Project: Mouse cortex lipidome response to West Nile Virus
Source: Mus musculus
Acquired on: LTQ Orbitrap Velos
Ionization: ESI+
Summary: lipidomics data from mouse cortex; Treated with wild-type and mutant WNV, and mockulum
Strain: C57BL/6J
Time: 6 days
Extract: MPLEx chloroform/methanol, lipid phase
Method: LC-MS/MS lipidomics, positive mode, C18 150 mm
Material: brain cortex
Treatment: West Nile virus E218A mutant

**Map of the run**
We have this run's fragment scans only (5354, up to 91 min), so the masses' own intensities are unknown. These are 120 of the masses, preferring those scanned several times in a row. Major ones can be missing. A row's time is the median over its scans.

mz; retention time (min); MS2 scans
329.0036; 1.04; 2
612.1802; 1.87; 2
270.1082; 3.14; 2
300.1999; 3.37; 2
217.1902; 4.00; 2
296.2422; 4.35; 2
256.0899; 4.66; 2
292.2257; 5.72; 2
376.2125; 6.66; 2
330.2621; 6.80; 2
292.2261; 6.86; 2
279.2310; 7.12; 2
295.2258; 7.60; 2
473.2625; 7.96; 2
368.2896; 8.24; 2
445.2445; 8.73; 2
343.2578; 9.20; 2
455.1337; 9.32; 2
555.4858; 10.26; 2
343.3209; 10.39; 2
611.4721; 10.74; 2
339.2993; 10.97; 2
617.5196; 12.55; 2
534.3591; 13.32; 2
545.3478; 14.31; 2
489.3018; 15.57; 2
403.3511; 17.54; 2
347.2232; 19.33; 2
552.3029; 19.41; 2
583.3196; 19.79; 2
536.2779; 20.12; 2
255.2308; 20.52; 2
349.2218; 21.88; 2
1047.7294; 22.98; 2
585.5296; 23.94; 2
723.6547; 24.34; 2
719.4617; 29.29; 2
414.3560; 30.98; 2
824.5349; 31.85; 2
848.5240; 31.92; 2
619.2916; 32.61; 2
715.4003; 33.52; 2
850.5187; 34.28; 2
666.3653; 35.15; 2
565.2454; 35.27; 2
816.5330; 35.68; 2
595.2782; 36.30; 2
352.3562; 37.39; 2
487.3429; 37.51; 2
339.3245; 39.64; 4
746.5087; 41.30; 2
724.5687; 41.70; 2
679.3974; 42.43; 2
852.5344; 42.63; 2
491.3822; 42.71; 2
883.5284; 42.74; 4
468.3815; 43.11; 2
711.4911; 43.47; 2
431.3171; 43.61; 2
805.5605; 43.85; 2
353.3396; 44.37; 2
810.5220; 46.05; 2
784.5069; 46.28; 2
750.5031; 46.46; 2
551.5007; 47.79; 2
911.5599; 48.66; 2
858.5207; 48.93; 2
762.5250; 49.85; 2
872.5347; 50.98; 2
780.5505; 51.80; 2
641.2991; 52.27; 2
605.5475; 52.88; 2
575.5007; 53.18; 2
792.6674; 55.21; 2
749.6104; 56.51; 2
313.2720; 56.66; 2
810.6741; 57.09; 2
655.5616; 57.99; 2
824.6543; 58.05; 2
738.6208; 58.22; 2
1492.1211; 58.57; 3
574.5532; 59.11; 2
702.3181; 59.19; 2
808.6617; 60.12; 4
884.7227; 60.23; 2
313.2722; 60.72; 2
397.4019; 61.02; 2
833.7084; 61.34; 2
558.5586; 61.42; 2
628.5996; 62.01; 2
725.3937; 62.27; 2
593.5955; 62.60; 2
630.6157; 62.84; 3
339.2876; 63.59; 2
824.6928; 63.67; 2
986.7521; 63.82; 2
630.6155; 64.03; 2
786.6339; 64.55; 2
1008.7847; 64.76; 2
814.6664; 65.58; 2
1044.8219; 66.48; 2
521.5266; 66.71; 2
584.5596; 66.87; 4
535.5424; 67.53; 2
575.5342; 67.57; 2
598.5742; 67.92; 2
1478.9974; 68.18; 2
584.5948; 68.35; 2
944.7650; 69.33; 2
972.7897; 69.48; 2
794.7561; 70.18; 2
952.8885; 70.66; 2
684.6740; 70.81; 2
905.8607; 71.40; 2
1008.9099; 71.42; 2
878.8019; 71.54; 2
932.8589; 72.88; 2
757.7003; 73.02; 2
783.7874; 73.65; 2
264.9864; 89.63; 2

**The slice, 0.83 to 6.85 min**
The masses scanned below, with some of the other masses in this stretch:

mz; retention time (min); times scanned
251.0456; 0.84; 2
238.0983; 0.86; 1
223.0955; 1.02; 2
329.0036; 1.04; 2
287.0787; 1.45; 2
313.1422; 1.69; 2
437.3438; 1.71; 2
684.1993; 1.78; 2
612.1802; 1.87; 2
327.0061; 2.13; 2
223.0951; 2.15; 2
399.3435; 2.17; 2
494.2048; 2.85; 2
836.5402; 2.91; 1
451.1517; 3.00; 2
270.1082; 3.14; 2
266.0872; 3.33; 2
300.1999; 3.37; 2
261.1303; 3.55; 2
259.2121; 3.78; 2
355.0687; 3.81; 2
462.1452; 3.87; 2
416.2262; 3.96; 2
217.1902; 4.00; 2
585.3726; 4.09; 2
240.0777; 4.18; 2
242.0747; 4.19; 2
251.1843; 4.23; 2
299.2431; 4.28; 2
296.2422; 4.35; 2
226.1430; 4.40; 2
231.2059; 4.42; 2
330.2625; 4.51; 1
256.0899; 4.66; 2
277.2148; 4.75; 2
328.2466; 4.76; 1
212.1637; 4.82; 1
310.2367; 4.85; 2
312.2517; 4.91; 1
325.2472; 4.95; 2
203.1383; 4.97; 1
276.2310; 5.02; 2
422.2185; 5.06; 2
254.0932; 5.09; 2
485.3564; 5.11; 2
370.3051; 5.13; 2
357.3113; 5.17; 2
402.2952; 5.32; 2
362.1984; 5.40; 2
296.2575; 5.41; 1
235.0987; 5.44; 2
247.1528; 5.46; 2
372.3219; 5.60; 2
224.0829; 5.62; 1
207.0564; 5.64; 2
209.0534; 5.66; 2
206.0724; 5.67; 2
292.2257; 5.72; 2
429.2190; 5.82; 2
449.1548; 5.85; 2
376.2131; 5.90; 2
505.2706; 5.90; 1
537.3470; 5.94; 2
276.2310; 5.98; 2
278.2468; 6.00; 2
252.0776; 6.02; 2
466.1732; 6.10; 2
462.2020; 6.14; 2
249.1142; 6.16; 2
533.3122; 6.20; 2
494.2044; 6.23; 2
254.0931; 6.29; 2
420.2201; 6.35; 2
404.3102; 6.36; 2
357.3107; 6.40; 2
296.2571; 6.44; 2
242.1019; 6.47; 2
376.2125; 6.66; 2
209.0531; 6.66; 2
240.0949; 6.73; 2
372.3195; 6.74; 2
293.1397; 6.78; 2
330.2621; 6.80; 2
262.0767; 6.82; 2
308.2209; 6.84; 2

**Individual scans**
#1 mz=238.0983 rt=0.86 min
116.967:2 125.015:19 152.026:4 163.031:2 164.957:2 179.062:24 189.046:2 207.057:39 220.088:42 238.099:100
Assigned ions: 220.088 C13H15ClN+, 207.057 C12H12ClO+. Ketamine, C13H16ClNO, [M+H]+, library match (level 2). SMILES CNC1(c2ccccc2Cl)CCCCC1=O A positional isomer or stereoisomer could give the same spectrum. (Benzene and substituted derivatives)

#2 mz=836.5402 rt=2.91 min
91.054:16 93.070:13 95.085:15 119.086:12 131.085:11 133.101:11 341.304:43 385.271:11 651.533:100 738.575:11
Peaks explained: 341.304 C21H41O3+, 95.085 C7H11+, 93.070 C7H9+, 91.054 C7H7+. phosphatidylserine; PS 40:6; C46H78NO10P; [M+H]+. Sum composition; the individual chains are not resolved.

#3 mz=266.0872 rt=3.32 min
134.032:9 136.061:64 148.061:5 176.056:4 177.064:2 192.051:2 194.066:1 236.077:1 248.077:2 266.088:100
The ion is C10H12N5O4+.

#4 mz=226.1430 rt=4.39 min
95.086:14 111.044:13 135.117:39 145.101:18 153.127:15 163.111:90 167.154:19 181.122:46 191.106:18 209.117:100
The ion is C12H20NO3+.

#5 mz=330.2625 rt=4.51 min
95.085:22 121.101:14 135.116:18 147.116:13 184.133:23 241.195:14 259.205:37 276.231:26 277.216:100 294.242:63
Fragments: 294.242 C18H32NO2+, 277.216 C18H29O2+, 276.231 C18H30NO+, 259.205 C18H27O+. The ion is C18H36NO4+.

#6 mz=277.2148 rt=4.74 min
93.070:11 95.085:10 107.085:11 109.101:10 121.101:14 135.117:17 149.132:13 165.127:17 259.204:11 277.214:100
C18H30O3, [M+H-H2O]+: FA 18:3;O or an isomer (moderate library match). The places of the oxygens and of any double bond are not determined. Compound class: fatty acid.

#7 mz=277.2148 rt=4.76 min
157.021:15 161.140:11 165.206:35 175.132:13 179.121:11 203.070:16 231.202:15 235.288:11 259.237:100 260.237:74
The ion is C18H29O2+. A better scan would help confirm this. Some main peaks are unassigned, so the spectrum may be mixed.

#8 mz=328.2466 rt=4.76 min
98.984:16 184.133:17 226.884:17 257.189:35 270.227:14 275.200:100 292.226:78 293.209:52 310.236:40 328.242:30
The ion is C18H34NO4+.

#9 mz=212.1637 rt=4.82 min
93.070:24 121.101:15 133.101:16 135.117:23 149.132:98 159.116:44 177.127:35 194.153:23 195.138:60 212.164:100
Fragment formulas: 195.138 C12H19O2+, 149.132 C11H17+. The ion is C12H22NO2+.

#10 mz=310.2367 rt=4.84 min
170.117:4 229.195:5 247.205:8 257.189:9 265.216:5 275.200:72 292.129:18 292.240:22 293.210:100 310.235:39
Fragment formulas: 293.210 C18H29O3+, 275.200 C18H27O2+. The ion is C18H32NO3+.

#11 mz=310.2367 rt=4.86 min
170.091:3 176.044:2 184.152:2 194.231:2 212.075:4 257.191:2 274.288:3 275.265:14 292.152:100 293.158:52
The ion is C18H32NO3+. A better scan would help confirm this. Some main peaks are unassigned, so the spectrum may be mixed.

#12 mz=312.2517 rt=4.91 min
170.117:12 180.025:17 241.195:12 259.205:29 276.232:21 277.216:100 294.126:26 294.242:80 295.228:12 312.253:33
Fragment formulas: 294.242 C18H32NO2+, 277.216 C18H29O2+, 276.232 C18H30NO+, 259.205 C18H27O+, 241.195 C18H25+, 170.117 C9H16NO2+. The ion is C18H34NO3+.

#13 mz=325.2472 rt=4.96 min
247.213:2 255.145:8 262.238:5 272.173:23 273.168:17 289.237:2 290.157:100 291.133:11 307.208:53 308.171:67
Ion formula probably C18H33N2O3+. Another ion of the same compound would help confirm this. Some main peaks are unassigned, so the spectrum may be mixed.

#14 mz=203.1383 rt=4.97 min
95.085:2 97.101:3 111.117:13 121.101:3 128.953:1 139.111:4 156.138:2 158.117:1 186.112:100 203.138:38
Ion formula probably C9H19N2O3+.

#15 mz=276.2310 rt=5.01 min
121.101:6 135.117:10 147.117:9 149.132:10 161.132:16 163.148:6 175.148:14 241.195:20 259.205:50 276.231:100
The ion is C18H30NO+.

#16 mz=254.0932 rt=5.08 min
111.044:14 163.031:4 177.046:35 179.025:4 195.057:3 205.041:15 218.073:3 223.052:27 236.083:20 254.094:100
Assigned product ions: 236.083 C13H15ClNO+, 223.052 C12H12ClO2+, 205.041 C12H10ClO+, 177.046 C11H10Cl+. Ion C13H17ClNO2+, likely [M+H]+ of C13H16ClNO2; structure open. Likely class: Benzene and substituted derivatives.
Ranked candidates for C13H16ClNO2 [M+H]+: 24% Cyclohexanone, 2-(2-chlorophenyl)-6-hydroxy-2-(methylamino), CNC1(c2ccccc2Cl)CCCC(O)C1=O | 17% 4-Hydroxyketamine, CNC1(c2ccccc2Cl)CC(O)CCC1=O | 13% CNC1(c2ccccc2Cl)CCC(O)CC1=O | 46% something else

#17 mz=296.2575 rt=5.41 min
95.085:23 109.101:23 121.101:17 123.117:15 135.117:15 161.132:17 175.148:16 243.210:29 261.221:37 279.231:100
Assigned ions: 279.231 C18H31O2+, 261.221 C18H29O+, 243.210 C18H27+. The ion is C18H34NO2+. Likely class: Fatty Acyls.

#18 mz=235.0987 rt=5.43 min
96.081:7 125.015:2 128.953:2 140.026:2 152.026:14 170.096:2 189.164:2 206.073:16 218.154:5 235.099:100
Peaks explained: 206.073 C12H13ClN+, 170.096 C12H12N+, 152.026 C8H7ClN+, 96.081 C6H10N+. Best formula C13H15ClN2 as [M+H]+; not identified further.

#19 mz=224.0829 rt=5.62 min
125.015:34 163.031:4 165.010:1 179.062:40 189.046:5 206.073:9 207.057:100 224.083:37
Losses: H3N (ammonia) to 207.057, H2O (water) to 206.073. Marker ions: 125.015 chlorobenzyl. Level 3: C12H14ClNO | [M+H]+ | Norketamine or isomer | NC1(c2ccccc2Cl)CCCCC1=O. Belongs to Benzenoids / Benzene and substituted derivatives.

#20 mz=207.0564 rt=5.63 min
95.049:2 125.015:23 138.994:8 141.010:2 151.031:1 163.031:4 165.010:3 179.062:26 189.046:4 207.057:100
Comes out with scan 19, and the two masses fit one molecule, C12H14ClNO, as [M+H]+ there and [M+H-NH3]+ here. The ion is then C12H12ClO+.
Ranked candidates: 22% 2-(2-chlorophenyl)-2-hydroxycyclohexan-1-one, O=C1CCCCC1(O)c1ccccc1Cl as [M+H-H2O]+ | 4% 2-(4-chlorophenyl)cyclohex-2-en-1-one, O=C1CCCC=C1c1ccc(Cl)cc1 as [M+H]+ | 4% 2-[(2-chlorophenyl)methylidene]cyclopentan-1-one, O=C1CCCC1=Cc1ccccc1Cl as [M+H]+ | 70% something else

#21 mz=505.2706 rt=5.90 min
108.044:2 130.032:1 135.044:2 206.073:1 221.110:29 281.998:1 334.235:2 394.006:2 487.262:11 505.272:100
Losses from the precursor: H2O to 487.262. Low-mass fragments fit 108.044 C6H6NO+. No formula scored well. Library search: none.

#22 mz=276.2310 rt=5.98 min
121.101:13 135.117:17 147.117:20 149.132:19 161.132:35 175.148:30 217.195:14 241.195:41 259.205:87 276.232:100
The ion is C18H30NO+.

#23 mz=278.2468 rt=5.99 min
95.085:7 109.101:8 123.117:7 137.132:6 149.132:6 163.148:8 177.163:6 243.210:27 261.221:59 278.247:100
The ion is C18H32NO+.

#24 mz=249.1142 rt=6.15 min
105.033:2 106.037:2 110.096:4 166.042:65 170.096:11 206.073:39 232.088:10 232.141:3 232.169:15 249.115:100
The ion is C14H18ClN2+.

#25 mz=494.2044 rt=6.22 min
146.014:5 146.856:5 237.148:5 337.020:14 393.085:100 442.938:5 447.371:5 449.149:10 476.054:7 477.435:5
Candidate ion formulas, none certain: C30H28N3O4+, score 0.09. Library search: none.

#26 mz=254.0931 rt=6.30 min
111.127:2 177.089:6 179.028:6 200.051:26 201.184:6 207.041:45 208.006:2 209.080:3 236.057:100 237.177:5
The ion is C13H17ClNO2+. A better scan would help confirm this. Some main peaks are unassigned, so the spectrum may be mixed.

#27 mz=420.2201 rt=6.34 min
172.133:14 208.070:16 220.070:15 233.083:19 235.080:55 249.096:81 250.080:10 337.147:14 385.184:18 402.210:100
Losses from the precursor: H2O to 402.210, H2O + NH3 to 385.184. Low-mass fragments fit 172.133 C9H18NO2+. No formula scored well. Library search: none.

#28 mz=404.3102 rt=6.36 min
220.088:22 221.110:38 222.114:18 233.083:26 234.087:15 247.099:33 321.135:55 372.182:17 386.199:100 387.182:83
No formula scored well. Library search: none.

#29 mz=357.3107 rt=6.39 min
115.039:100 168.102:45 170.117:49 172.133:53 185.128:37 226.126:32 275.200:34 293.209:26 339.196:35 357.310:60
Ion formula probably C20H41N2O3+. A better scan would help confirm this.

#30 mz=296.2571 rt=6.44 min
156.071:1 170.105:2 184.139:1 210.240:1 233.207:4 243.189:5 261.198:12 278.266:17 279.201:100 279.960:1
The ion is C18H34NO2+. A better scan would help confirm this. Some main peaks are unassigned, so the spectrum may be mixed.

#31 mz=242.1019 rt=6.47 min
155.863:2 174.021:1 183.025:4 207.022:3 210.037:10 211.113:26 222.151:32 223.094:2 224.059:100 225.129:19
Ion formula probably C11H16NO5+. A better scan would help confirm this. Some main peaks are unassigned, so the spectrum may be mixed.

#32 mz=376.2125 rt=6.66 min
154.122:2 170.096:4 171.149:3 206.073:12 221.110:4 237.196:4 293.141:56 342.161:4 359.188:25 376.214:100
Losses from the precursor: NH3 to 359.188. Peaks explained: 359.188 C21H28ClN2O+, 293.141 C16H22ClN2O+, 237.196 C14H25N2O+, 206.073 C12H13ClN+, 171.149 C9H19N2O+, 170.096 C12H12N+. Ion C21H31ClN3O+, likely [M+H]+ of C21H30ClN3O; structure open.

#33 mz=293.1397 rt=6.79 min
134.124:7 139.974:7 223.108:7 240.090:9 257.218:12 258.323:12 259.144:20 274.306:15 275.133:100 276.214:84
The ion is C16H22ClN2O+. A better scan would help confirm this.

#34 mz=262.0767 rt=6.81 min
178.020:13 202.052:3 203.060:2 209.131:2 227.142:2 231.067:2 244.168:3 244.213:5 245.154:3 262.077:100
No formula scored well. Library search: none.

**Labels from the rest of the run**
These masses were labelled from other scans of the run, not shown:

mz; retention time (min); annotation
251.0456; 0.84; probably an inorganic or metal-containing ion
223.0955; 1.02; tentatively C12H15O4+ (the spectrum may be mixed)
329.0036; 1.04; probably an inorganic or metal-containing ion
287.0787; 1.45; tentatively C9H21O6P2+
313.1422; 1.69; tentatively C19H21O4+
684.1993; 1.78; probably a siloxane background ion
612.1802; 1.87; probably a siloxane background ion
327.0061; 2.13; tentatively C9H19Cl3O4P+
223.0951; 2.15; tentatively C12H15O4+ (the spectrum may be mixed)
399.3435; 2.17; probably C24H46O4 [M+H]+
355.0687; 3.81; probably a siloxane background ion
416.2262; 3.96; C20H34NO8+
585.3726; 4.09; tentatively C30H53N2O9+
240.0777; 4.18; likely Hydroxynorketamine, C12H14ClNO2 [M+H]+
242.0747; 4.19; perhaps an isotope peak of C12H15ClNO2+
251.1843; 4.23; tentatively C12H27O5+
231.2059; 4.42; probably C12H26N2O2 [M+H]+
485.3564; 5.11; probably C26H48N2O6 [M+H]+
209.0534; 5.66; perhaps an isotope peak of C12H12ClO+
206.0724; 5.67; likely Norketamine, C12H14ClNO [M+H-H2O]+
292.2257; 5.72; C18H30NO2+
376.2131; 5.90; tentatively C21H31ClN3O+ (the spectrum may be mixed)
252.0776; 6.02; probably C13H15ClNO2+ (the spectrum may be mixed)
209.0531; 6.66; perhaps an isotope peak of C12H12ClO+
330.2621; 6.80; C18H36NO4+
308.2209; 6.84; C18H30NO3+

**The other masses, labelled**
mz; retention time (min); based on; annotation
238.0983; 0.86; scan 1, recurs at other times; putatively Ketamine, C13H16ClNO [M+H]+ (perhaps background, or a peak's tail)
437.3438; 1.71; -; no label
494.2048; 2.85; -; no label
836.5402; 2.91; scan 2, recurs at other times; PS 40:6, C46H78NO10P [M+H]+ (perhaps background, or a peak's tail)
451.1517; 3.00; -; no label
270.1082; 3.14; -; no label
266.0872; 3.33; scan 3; C10H12N5O4+
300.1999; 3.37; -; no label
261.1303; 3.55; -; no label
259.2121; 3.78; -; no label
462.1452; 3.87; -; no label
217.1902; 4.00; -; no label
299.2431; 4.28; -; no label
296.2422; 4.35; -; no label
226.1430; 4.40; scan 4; C12H20NO3+
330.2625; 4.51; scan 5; C18H36NO4+
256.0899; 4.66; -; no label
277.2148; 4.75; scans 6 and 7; tentatively FA 18:3;O or an isomer, C18H30O3 [M+H-H2O]+
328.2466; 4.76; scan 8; C18H34NO4+
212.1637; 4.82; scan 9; C12H22NO2+
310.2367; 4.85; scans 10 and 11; C18H32NO3+
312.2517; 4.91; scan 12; C18H34NO3+
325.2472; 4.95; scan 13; tentatively C18H33N2O3+ (the spectrum may be mixed)
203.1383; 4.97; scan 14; tentatively C9H19N2O3+
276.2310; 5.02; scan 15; C18H30NO+
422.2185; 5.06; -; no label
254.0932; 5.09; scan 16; probably C13H16ClNO2 [M+H]+
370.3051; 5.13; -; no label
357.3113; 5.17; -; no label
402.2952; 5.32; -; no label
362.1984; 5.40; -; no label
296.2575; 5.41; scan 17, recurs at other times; C18H34NO2+ (perhaps background, or a peak's tail)
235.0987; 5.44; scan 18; probably C13H15ClN2 [M+H]+
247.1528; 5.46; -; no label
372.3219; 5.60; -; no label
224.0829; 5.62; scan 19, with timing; probably [M+H]+ of the molecule that gives 206.0724 (likely Norketamine)
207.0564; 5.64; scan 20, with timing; probably [M+H-NH3]+ of the molecule that gives 206.0724 (likely Norketamine)
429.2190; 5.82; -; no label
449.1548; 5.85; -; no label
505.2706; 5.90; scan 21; no label
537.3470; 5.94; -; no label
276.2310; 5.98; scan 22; C18H30NO+
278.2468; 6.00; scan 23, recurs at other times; C18H32NO+ (perhaps background, or a peak's tail)
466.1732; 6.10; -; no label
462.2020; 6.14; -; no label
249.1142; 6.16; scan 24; C14H18ClN2+
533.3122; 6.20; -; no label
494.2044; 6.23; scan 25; no label
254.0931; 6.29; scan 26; probably C13H17ClNO2+ (the spectrum may be mixed)
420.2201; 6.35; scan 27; no label
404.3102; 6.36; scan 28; no label
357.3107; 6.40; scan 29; tentatively C20H41N2O3+
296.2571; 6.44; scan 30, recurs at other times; probably C18H34NO2+ (the spectrum may be mixed) (perhaps background, or a peak's tail)
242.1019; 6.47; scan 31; tentatively C11H16NO5+ (the spectrum may be mixed)
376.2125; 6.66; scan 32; probably C21H30ClN3O [M+H]+
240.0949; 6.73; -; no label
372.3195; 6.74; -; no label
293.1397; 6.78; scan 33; probably C16H22ClN2O+
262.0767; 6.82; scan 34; no label

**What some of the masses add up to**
- At 5.67 min, 3 masses probably come from one molecule, likely Norketamine (C12H14ClNO): 206.0724 [M+H-H2O]+, 224.0829 [M+H]+ and 207.0564 [M+H-NH3]+.